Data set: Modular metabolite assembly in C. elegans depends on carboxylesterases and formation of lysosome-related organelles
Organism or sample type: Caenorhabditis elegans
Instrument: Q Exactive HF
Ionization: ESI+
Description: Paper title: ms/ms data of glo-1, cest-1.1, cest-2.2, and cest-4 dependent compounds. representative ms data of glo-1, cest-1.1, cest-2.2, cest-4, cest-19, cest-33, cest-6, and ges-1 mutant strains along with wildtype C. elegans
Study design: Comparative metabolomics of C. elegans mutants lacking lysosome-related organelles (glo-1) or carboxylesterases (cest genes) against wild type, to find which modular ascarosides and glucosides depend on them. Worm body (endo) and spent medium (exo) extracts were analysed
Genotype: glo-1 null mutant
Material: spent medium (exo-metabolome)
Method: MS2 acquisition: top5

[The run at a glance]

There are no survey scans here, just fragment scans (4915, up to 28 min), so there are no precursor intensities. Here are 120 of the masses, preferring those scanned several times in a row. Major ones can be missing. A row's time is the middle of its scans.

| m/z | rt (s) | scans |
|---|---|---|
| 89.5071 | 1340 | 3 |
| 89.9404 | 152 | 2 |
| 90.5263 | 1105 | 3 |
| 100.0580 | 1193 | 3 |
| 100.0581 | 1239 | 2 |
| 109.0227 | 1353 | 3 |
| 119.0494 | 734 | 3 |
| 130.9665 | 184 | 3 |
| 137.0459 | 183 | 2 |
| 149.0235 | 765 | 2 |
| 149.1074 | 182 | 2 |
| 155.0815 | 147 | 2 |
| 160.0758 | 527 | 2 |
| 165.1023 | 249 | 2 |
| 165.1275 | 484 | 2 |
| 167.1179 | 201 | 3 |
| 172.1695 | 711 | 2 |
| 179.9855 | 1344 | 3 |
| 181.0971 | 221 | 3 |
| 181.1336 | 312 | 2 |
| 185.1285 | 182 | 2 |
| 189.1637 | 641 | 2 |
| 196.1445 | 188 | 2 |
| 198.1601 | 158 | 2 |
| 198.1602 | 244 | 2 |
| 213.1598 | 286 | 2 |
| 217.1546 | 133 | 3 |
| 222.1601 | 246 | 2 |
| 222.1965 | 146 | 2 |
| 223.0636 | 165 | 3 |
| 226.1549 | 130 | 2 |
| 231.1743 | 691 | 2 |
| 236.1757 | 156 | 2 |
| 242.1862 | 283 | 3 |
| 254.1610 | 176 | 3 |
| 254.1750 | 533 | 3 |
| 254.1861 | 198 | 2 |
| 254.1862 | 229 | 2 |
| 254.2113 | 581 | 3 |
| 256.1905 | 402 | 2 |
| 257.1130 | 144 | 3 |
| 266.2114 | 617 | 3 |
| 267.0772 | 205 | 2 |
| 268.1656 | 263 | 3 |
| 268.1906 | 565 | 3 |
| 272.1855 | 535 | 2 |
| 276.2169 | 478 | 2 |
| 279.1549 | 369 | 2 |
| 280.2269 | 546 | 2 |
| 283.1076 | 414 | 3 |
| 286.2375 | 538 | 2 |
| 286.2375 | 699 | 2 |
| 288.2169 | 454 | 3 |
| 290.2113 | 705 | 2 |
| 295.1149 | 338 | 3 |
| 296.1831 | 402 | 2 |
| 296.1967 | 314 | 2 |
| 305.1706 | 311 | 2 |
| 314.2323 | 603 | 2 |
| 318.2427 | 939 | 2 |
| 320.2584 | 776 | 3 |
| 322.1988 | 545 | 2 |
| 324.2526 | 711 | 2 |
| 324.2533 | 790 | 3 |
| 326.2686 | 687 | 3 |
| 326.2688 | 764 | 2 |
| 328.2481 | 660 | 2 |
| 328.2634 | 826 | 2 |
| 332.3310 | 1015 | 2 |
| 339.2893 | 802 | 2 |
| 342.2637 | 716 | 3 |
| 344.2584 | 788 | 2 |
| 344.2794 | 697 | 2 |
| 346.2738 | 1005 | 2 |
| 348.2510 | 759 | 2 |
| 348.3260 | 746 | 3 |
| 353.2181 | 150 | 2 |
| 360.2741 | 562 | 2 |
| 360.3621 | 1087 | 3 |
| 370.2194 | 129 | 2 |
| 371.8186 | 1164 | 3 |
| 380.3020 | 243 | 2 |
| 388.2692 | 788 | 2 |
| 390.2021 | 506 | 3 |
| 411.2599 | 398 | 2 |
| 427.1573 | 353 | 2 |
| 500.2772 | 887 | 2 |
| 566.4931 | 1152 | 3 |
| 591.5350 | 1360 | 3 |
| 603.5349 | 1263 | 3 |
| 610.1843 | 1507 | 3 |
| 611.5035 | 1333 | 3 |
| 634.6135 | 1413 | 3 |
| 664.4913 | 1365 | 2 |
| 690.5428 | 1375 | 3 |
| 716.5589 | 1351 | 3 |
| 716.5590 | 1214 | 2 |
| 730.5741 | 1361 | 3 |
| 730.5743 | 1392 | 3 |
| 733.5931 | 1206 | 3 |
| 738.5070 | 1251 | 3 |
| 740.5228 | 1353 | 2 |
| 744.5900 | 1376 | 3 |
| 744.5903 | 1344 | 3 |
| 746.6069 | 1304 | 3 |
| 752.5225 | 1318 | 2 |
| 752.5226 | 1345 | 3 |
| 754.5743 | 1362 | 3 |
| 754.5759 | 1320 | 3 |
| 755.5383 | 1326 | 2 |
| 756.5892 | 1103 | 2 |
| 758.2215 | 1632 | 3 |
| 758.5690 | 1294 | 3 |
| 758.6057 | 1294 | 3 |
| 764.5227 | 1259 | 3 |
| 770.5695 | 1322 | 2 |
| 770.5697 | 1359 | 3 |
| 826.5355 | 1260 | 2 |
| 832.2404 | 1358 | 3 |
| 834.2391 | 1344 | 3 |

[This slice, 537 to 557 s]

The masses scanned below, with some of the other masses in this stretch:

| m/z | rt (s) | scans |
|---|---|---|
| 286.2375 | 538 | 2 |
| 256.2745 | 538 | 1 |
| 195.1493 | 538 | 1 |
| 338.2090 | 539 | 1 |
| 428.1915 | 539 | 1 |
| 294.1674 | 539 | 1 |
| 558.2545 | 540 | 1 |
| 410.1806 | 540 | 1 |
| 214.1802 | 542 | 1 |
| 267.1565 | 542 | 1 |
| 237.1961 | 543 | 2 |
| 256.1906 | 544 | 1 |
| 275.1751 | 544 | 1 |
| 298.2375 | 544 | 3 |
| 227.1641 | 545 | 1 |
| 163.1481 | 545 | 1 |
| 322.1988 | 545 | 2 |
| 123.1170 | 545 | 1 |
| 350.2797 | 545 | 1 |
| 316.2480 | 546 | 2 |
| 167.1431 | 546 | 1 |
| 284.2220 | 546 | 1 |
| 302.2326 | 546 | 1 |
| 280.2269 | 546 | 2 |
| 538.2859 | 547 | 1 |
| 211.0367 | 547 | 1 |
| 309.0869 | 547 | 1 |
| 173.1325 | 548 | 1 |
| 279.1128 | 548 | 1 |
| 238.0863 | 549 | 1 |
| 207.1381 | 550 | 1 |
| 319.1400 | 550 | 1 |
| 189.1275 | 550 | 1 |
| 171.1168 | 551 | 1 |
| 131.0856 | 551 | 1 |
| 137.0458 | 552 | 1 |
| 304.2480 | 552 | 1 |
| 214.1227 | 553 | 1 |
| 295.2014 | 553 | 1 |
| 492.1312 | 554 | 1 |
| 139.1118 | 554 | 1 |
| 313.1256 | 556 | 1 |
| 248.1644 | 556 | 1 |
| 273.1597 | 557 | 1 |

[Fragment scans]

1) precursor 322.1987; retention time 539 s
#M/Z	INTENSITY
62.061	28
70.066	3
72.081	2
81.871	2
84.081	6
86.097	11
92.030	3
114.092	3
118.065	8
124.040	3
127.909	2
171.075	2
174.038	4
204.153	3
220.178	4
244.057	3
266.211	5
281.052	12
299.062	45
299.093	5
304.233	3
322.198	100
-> Small ions: 118.065 C8H8N+, 114.092 C6H12NO+, 86.097 C5H12N+, 84.081 C5H10N+, 72.081 C4H10N+, 70.066 C4H8N+. Formula: undetermined. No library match.

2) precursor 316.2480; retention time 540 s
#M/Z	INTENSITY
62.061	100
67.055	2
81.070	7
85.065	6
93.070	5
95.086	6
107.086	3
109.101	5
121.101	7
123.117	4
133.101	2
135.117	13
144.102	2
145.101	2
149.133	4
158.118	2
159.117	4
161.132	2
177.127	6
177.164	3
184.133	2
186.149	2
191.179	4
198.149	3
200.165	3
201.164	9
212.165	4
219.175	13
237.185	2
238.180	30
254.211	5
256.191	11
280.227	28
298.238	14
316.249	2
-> The ion is C17H34NO4+. (p = 1.00).
Fragment ions: m/z 316.249 precursor; m/z 219.175 C15H23O+; m/z 201.164 C15H21+; m/z 159.117 C12H15+; m/z 135.117 C10H15+; m/z 123.117 C9H15+ loss of C8H19NO4; m/z 121.101 C9H13+; m/z 109.101 C8H13+; m/z 95.086 C7H11+; m/z 93.070 C7H9+; m/z 85.065 C5H9O+; m/z 81.070 C6H9+; m/z 62.061 C2H8NO+

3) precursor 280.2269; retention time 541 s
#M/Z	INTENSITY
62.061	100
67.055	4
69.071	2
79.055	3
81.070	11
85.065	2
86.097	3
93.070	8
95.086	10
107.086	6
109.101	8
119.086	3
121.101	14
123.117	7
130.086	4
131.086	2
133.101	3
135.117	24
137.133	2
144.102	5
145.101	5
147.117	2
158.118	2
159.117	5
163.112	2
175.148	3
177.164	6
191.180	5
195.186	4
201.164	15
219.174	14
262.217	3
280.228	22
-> Lipid: NAE 15:3 (C17H29NO2, [M+H]+).
Fragment ions: m/z 280.228 precursor; m/z 219.174 C15H23O+ loss of C2H7NO; m/z 201.164 C15H21+; m/z 191.180 C14H23+ loss of C3H7NO2; m/z 177.164 C13H21+ loss of C4H9NO2; m/z 145.101 C11H13+; m/z 144.102 C7H14NO2+ loss of C10H16; m/z 135.117 C10H15+ loss of C7H15NO2; m/z 130.086 C6H12NO2+ loss of C11H18; m/z 123.117 C9H15+ loss of C8H15NO2; m/z 121.101 C9H13+ loss of C8H17NO2; m/z 109.101 C8H13+ loss of C9H17NO2; m/z 107.086 C8H11+ loss of C9H19NO2; m/z 95.086 C7H11+ loss of C10H19NO2; m/z 93.070 C7H9+ loss of C10H21NO2; m/z 81.070 C6H9+ loss of C11H21NO2; m/z 67.055 C5H7+; m/z 62.061 C2H8NO+

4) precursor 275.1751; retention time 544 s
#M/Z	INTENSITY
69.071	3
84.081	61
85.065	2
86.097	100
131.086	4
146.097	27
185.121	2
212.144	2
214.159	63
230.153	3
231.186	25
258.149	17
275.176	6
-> Best ion formula, uncertain: C16H23N2O2+. (p = 0.81).
Fragment ions: m/z 275.176 precursor; m/z 231.186 C15H23N2+ loss of CO2; m/z 214.159 C15H20N+ loss of CH3NO2; m/z 146.097 C10H12N+ loss of C6H11NO2; m/z 86.097 C5H12N+ loss of C11H11NO2; m/z 84.081 C5H10N+ loss of C11H13NO2

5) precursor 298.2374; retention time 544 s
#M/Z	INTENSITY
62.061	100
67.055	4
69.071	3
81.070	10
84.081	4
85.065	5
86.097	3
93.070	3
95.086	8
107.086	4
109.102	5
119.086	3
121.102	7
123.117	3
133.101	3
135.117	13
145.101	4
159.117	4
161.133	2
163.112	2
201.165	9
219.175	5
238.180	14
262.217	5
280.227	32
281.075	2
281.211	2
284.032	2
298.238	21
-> The ion is C17H32NO3+. (p = 1.00).
Fragment ions: m/z 298.238 precursor; m/z 262.217 C17H28NO+ loss of 2 H2O; m/z 219.175 C15H23O+; m/z 201.165 C15H21+; m/z 135.117 C10H15+ loss of C7H17NO3; m/z 121.102 C9H13+ loss of C8H19NO3; m/z 109.102 C8H13+ loss of C9H19NO3; m/z 95.086 C7H11+; m/z 85.065 C5H9O+; m/z 81.070 C6H9+; m/z 67.055 C5H7+; m/z 62.061 C2H8NO+

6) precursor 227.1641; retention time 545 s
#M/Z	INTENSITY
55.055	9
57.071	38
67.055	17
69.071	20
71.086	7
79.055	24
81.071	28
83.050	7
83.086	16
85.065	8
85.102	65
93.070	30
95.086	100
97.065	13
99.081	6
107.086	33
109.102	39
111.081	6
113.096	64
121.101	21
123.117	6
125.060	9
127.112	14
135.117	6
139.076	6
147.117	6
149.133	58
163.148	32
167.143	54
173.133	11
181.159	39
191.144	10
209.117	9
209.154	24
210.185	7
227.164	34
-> The ion is C13H23O3+. (p = 1.00).
Fragment ions: m/z 227.164 precursor; m/z 209.154 C13H21O2+ loss of H2O; m/z 191.144 C13H19O+ loss of 2 H2O; m/z 181.159 C12H21O+ loss of CH2O2; m/z 173.133 C13H17+ loss of 3 H2O; m/z 167.143 C11H19O+ loss of C2H4O2; m/z 163.148 C12H19+ loss of CH2O2 + H2O; m/z 149.133 C11H17+ loss of C2H6O3; m/z 147.117 C11H15+; m/z 139.076 C8H11O2+ loss of C5H12O; m/z 135.117 C10H15+ loss of C3H8O3; m/z 127.112 C8H15O+ loss of C5H8O2; m/z 125.060 C7H9O2+ loss of C6H14O; m/z 123.117 C9H15+ loss of C4H8O3; m/z 121.101 C9H13+ loss of C4H10O3; m/z 113.096 C7H13O+ loss of C6H10O2; m/z 111.081 C7H11O+ loss of C6H12O2; m/z 109.102 C8H13+ loss of C5H10O3; m/z 107.086 C8H11+ loss of C5H12O3; m/z 99.081 C6H11O+ loss of C7H12O2; m/z 97.065 C6H9O+ loss of C7H14O2; m/z 95.086 C7H11+ loss of C6H12O3; m/z 93.070 C7H9+ loss of C6H14O3; m/z 85.102 C6H13+ loss of C7H10O3; m/z 85.065 C5H9O+ loss of C8H14O2; m/z 83.086 C6H11+ loss of C7H12O3; m/z 83.050 C5H7O+ loss of C8H16O2; m/z 81.071 C6H9+ loss of C7H14O3; m/z 79.055 C6H7+ loss of C7H16O3; m/z 71.086 C5H11+ loss of C8H12O3; m/z 69.071 C5H9+ loss of C8H14O3; m/z 67.055 C5H7+ loss of C8H16O3; m/z 57.071 C4H9+ loss of C9H14O3; m/z 55.055 C4H7+ loss of C9H16O3

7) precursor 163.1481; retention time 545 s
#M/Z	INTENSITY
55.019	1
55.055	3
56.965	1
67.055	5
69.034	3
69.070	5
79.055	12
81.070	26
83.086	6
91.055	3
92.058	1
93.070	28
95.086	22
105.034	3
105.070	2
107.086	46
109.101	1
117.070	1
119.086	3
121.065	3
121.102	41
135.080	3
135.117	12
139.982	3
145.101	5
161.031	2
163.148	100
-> The ion is C12H19+. (p = 1.00).
Fragment ions: m/z 163.148 precursor; m/z 135.117 C10H15+ loss of C2H4; m/z 121.102 C9H13+ loss of C3H6; m/z 119.086 C9H11+ loss of C3H8; m/z 107.086 C8H11+ loss of C4H8; m/z 95.086 C7H11+ loss of C5H8; m/z 93.070 C7H9+ loss of C5H10; m/z 91.055 C7H7+ loss of C5H12; m/z 83.086 C6H11+ loss of C6H8; m/z 81.070 C6H9+ loss of C6H10; m/z 79.055 C6H7+ loss of C6H12; m/z 69.070 C5H9+ loss of C7H10; m/z 67.055 C5H7+ loss of C7H12; m/z 55.055 C4H7+ loss of C8H12

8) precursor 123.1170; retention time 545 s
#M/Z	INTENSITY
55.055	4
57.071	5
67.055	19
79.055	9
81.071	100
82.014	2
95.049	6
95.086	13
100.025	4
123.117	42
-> The ion is C9H15+. (p = 1.00).
Fragment ions: m/z 123.117 precursor; m/z 95.086 C7H11+ loss of C2H4; m/z 81.071 C6H9+ loss of C3H6; m/z 79.055 C6H7+ loss of C3H8; m/z 67.055 C5H7+ loss of C4H8; m/z 57.071 C4H9+ loss of C5H6; m/z 55.055 C4H7+ loss of C5H8

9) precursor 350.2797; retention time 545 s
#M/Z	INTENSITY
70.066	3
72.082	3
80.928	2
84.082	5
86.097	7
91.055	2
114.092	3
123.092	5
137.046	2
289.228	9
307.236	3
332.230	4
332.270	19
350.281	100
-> The ion is C20H36N3O2+. (p = 0.96).
Fragment ions: m/z 350.281 precursor; m/z 332.270 C20H34N3O+ loss of H2O; m/z 289.228 C18H29N2O+ loss of C2H7NO; m/z 123.092 C7H11N2+; m/z 114.092 C6H12NO+; m/z 91.055 C7H7+; m/z 86.097 C5H12N+; m/z 84.082 C5H10N+; m/z 72.082 C4H10N+; m/z 70.066 C4H8N+

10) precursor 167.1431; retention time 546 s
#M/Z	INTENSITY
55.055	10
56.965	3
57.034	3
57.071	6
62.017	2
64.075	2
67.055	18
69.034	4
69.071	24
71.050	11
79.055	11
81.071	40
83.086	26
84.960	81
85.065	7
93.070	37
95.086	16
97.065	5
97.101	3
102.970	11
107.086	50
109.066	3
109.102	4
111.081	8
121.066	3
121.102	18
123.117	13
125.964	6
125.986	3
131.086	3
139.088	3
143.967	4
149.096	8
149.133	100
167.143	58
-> The ion is C11H19O+. (p = 1.00).
Fragment ions: m/z 167.143 precursor; m/z 149.133 C11H17+ loss of H2O; m/z 123.117 C9H15+ loss of C2H4O; m/z 121.102 C9H13+ loss of C2H6O; m/z 111.081 C7H11O+ loss of C4H8; m/z 109.102 C8H13+ loss of C3H6O; m/z 107.086 C8H11+ loss of C3H8O; m/z 97.065 C6H9O+ loss of C5H10; m/z 95.086 C7H11+ loss of C4H8O; m/z 93.070 C7H9+ loss of C4H10O; m/z 85.065 C5H9O+ loss of C6H10; m/z 83.086 C6H11+ loss of C5H8O; m/z 81.071 C6H9+ loss of C5H10O; m/z 79.055 C6H7+ loss of C5H12O; m/z 71.050 C4H7O+ loss of C7H12; m/z 69.071 C5H9+ loss of C6H10O; m/z 69.034 C4H5O+ loss of C7H14; m/z 67.055 C5H7+ loss of C6H12O; m/z 57.071 C4H9+ loss of C7H10O; m/z 55.055 C4H7+ loss of C7H12O

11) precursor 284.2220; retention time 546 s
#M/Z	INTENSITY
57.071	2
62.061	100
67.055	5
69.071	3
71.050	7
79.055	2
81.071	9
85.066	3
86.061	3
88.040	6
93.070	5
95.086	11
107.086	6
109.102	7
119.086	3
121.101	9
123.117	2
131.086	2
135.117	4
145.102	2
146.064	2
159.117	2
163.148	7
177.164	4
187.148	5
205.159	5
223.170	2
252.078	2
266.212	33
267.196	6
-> The ion is C16H30NO3+. (p = 0.99).
Fragment ions: m/z 267.196 C16H27O3+ loss of NH3; m/z 266.212 C16H28NO2+ loss of H2O; m/z 205.159 C14H21O+; m/z 187.148 C14H19+; m/z 163.148 C12H19+ loss of C4H11NO3; m/z 121.101 C9H13+ loss of C7H17NO3; m/z 109.102 C8H13+ loss of C8H17NO3; m/z 107.086 C8H11+ loss of C8H19NO3; m/z 95.086 C7H11+ loss of C9H19NO3; m/z 93.070 C7H9+ loss of C9H21NO3; m/z 88.040 C3H6NO2+ loss of C13H24O; m/z 81.071 C6H9+; m/z 71.050 C4H7O+; m/z 67.055 C5H7+; m/z 62.061 C2H8NO+

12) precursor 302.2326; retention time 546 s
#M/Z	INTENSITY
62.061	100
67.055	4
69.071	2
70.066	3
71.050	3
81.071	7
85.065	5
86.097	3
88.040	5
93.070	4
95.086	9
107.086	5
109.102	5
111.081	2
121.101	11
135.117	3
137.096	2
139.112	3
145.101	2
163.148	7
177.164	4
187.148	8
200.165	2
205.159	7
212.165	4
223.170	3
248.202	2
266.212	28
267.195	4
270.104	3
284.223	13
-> Ion C16H32NO4+, likely [M+H]+ of C16H31NO4; structure open. (p = 0.96).
Fragment ions: m/z 284.223 C16H30NO3+ loss of H2O; m/z 266.212 C16H28NO2+ loss of 2 H2O; m/z 205.159 C14H21O+; m/z 187.148 C14H19+; m/z 163.148 C12H19+; m/z 121.101 C9H13+; m/z 109.102 C8H13+ loss of C8H19NO4; m/z 107.086 C8H11+; m/z 95.086 C7H11+; m/z 93.070 C7H9+; m/z 88.040 C3H6NO2+; m/z 85.065 C5H9O+; m/z 81.071 C6H9+; m/z 62.061 C2H8NO+

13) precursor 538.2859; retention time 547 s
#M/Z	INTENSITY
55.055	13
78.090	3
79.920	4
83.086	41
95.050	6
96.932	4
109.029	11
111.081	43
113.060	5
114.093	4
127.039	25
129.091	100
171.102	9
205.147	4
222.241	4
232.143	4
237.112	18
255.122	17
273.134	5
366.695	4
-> Ion C24H44NO12+, likely [M+NH4]+ of C24H40O12; structure open. (p = 0.94).
Fragment ions: m/z 273.134 C13H21O6+; m/z 237.112 C13H17O4+; m/z 171.102 C9H15O3+; m/z 129.091 C7H13O2+; m/z 127.039 C6H7O3+; m/z 113.060 C6H9O2+; m/z 111.081 C7H11O+; m/z 109.029 C6H5O2+; m/z 95.050 C6H7O+; m/z 83.086 C6H11+; m/z 55.055 C4H7+

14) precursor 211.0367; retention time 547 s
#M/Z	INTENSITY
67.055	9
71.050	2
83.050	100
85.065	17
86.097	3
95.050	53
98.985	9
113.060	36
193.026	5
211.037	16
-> The ion is C6H12O6P+. (p = 0.98).
Chance of each structure for C6H11O6P [M+H]+: CC1OC2COP(=O)(O)OC2C1O: 0.07; CC1(O)COC2COP(=O)(O)OC21: 0.07; not listed: 0.86
Fragment ions: m/z 211.037 precursor; m/z 193.026 C6H10O5P+ loss of H2O; m/z 113.060 C6H9O2+ loss of H3PO4; m/z 98.985 H4O4P+ loss of C6H8O2; m/z 95.050 C6H7O+; m/z 85.065 C5H9O+ loss of CH3O5P; m/z 83.050 C5H7O+ loss of CH5O5P; m/z 67.055 C5H7+ loss of CH5O6P

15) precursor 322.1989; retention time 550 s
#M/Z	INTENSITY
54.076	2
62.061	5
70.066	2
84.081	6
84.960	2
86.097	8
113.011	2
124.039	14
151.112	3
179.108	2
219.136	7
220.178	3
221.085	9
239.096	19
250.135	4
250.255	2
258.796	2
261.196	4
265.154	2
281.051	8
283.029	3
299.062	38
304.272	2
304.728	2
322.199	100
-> Small ions: 151.112 C10H15O+, 86.097 C5H12N+, 84.081 C5H10N+, 70.066 C4H8N+. Formula: undetermined. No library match.

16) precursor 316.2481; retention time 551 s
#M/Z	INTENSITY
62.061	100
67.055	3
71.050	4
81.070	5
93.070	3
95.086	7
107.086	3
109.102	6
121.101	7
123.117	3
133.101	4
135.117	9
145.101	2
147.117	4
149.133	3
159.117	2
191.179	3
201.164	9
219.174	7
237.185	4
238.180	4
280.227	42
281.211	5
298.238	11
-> The ion is C17H34NO4+. (p = 1.00). Likely class: Organonitrogen compounds.
Fragment ions: m/z 219.174 C15H23O+; m/z 201.164 C15H21+; m/z 147.117 C11H15+; m/z 135.117 C10H15+; m/z 133.101 C10H13+; m/z 121.101 C9H13+; m/z 109.102 C8H13+; m/z 95.086 C7H11+; m/z 81.070 C6H9+; m/z 71.050 C4H7O+; m/z 62.061 C2H8NO+

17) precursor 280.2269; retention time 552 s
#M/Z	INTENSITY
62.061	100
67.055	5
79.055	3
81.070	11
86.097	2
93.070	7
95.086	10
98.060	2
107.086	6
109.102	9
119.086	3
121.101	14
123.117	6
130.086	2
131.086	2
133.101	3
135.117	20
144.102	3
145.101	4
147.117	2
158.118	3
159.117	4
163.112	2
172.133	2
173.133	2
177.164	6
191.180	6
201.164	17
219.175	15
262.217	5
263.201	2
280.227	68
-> NAE 15:3, C17H29NO2, [M+H]+; N-acylethanolamine by its class-specific fragments.
Fragment ions: m/z 280.227 precursor; m/z 219.175 C15H23O+ loss of C2H7NO; m/z 201.164 C15H21+; m/z 191.180 C14H23+ loss of C3H7NO2; m/z 177.164 C13H21+ loss of C4H9NO2; m/z 145.101 C11H13+; m/z 135.117 C10H15+ loss of C7H15NO2; m/z 123.117 C9H15+ loss of C8H15NO2; m/z 121.101 C9H13+ loss of C8H17NO2; m/z 109.102 C8H13+ loss of C9H17NO2; m/z 107.086 C8H11+ loss of C9H19NO2; m/z 95.086 C7H11+ loss of C10H19NO2; m/z 93.070 C7H9+ loss of C10H21NO2; m/z 81.070 C6H9+ loss of C11H21NO2; m/z 67.055 C5H7+; m/z 62.061 C2H8NO+

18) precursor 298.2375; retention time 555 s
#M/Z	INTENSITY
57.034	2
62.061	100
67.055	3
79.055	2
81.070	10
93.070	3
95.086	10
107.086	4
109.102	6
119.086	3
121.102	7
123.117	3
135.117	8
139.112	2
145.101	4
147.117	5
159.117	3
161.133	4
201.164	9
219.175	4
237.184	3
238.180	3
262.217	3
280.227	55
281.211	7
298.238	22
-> A weak lead: NAE 15:2;O, C17H31NO3, [M+H]+. (p = 0.70).
Fragment ions: m/z 298.238 precursor; m/z 201.164 C15H21+; m/z 147.117 C11H15+; m/z 135.117 C10H15+ loss of C7H17NO3; m/z 121.102 C9H13+ loss of C8H19NO3; m/z 109.102 C8H13+ loss of C9H19NO3; m/z 107.086 C8H11+ loss of C9H21NO3; m/z 95.086 C7H11+; m/z 81.070 C6H9+; m/z 62.061 C2H8NO+

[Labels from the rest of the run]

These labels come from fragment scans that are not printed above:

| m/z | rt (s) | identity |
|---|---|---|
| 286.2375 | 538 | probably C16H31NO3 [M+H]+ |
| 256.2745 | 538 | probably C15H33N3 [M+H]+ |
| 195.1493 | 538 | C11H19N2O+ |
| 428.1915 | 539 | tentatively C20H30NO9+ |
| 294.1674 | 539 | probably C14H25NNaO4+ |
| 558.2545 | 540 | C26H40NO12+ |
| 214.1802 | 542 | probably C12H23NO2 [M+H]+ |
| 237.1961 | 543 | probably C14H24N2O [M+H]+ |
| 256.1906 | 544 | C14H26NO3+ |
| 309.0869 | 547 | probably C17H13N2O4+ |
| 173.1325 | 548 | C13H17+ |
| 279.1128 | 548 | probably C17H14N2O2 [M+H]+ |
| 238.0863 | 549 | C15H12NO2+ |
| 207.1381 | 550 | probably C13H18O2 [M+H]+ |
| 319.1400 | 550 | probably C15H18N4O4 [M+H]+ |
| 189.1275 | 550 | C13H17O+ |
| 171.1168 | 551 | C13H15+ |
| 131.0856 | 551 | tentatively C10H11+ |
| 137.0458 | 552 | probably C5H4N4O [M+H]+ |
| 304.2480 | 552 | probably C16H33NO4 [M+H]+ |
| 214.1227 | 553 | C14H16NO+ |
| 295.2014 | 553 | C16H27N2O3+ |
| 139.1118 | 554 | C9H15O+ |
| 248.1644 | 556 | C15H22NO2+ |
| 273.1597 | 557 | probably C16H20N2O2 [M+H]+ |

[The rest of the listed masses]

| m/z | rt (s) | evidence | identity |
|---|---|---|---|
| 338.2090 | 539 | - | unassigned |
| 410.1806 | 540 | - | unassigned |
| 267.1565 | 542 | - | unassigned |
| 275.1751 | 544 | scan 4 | tentatively C16H23N2O2+ |
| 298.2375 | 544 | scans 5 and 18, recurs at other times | tentatively NAE 15:2;O, C17H31NO3 [M+H]+ (perhaps background, or a peak's tail) |
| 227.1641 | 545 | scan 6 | C13H23O3+ |
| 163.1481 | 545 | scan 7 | C12H19+ |
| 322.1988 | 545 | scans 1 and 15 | unassigned |
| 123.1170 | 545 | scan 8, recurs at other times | C9H15+ (perhaps background, or a peak's tail) |
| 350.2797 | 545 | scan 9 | C20H36N3O2+ |
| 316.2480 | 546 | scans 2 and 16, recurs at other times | C17H34NO4+ (perhaps background, or a peak's tail) |
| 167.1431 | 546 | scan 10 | C11H19O+ |
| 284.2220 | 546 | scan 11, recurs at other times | C16H30NO3+ (perhaps background, or a peak's tail) |
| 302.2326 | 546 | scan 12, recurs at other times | probably C16H31NO4 [M+H]+ (perhaps background, or a peak's tail) |
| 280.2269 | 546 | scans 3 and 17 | NAE 15:3, C17H29NO2 [M+H]+ |
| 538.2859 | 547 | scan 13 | probably C24H40O12 [M+NH4]+ |
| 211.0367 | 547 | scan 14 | C6H12O6P+ |
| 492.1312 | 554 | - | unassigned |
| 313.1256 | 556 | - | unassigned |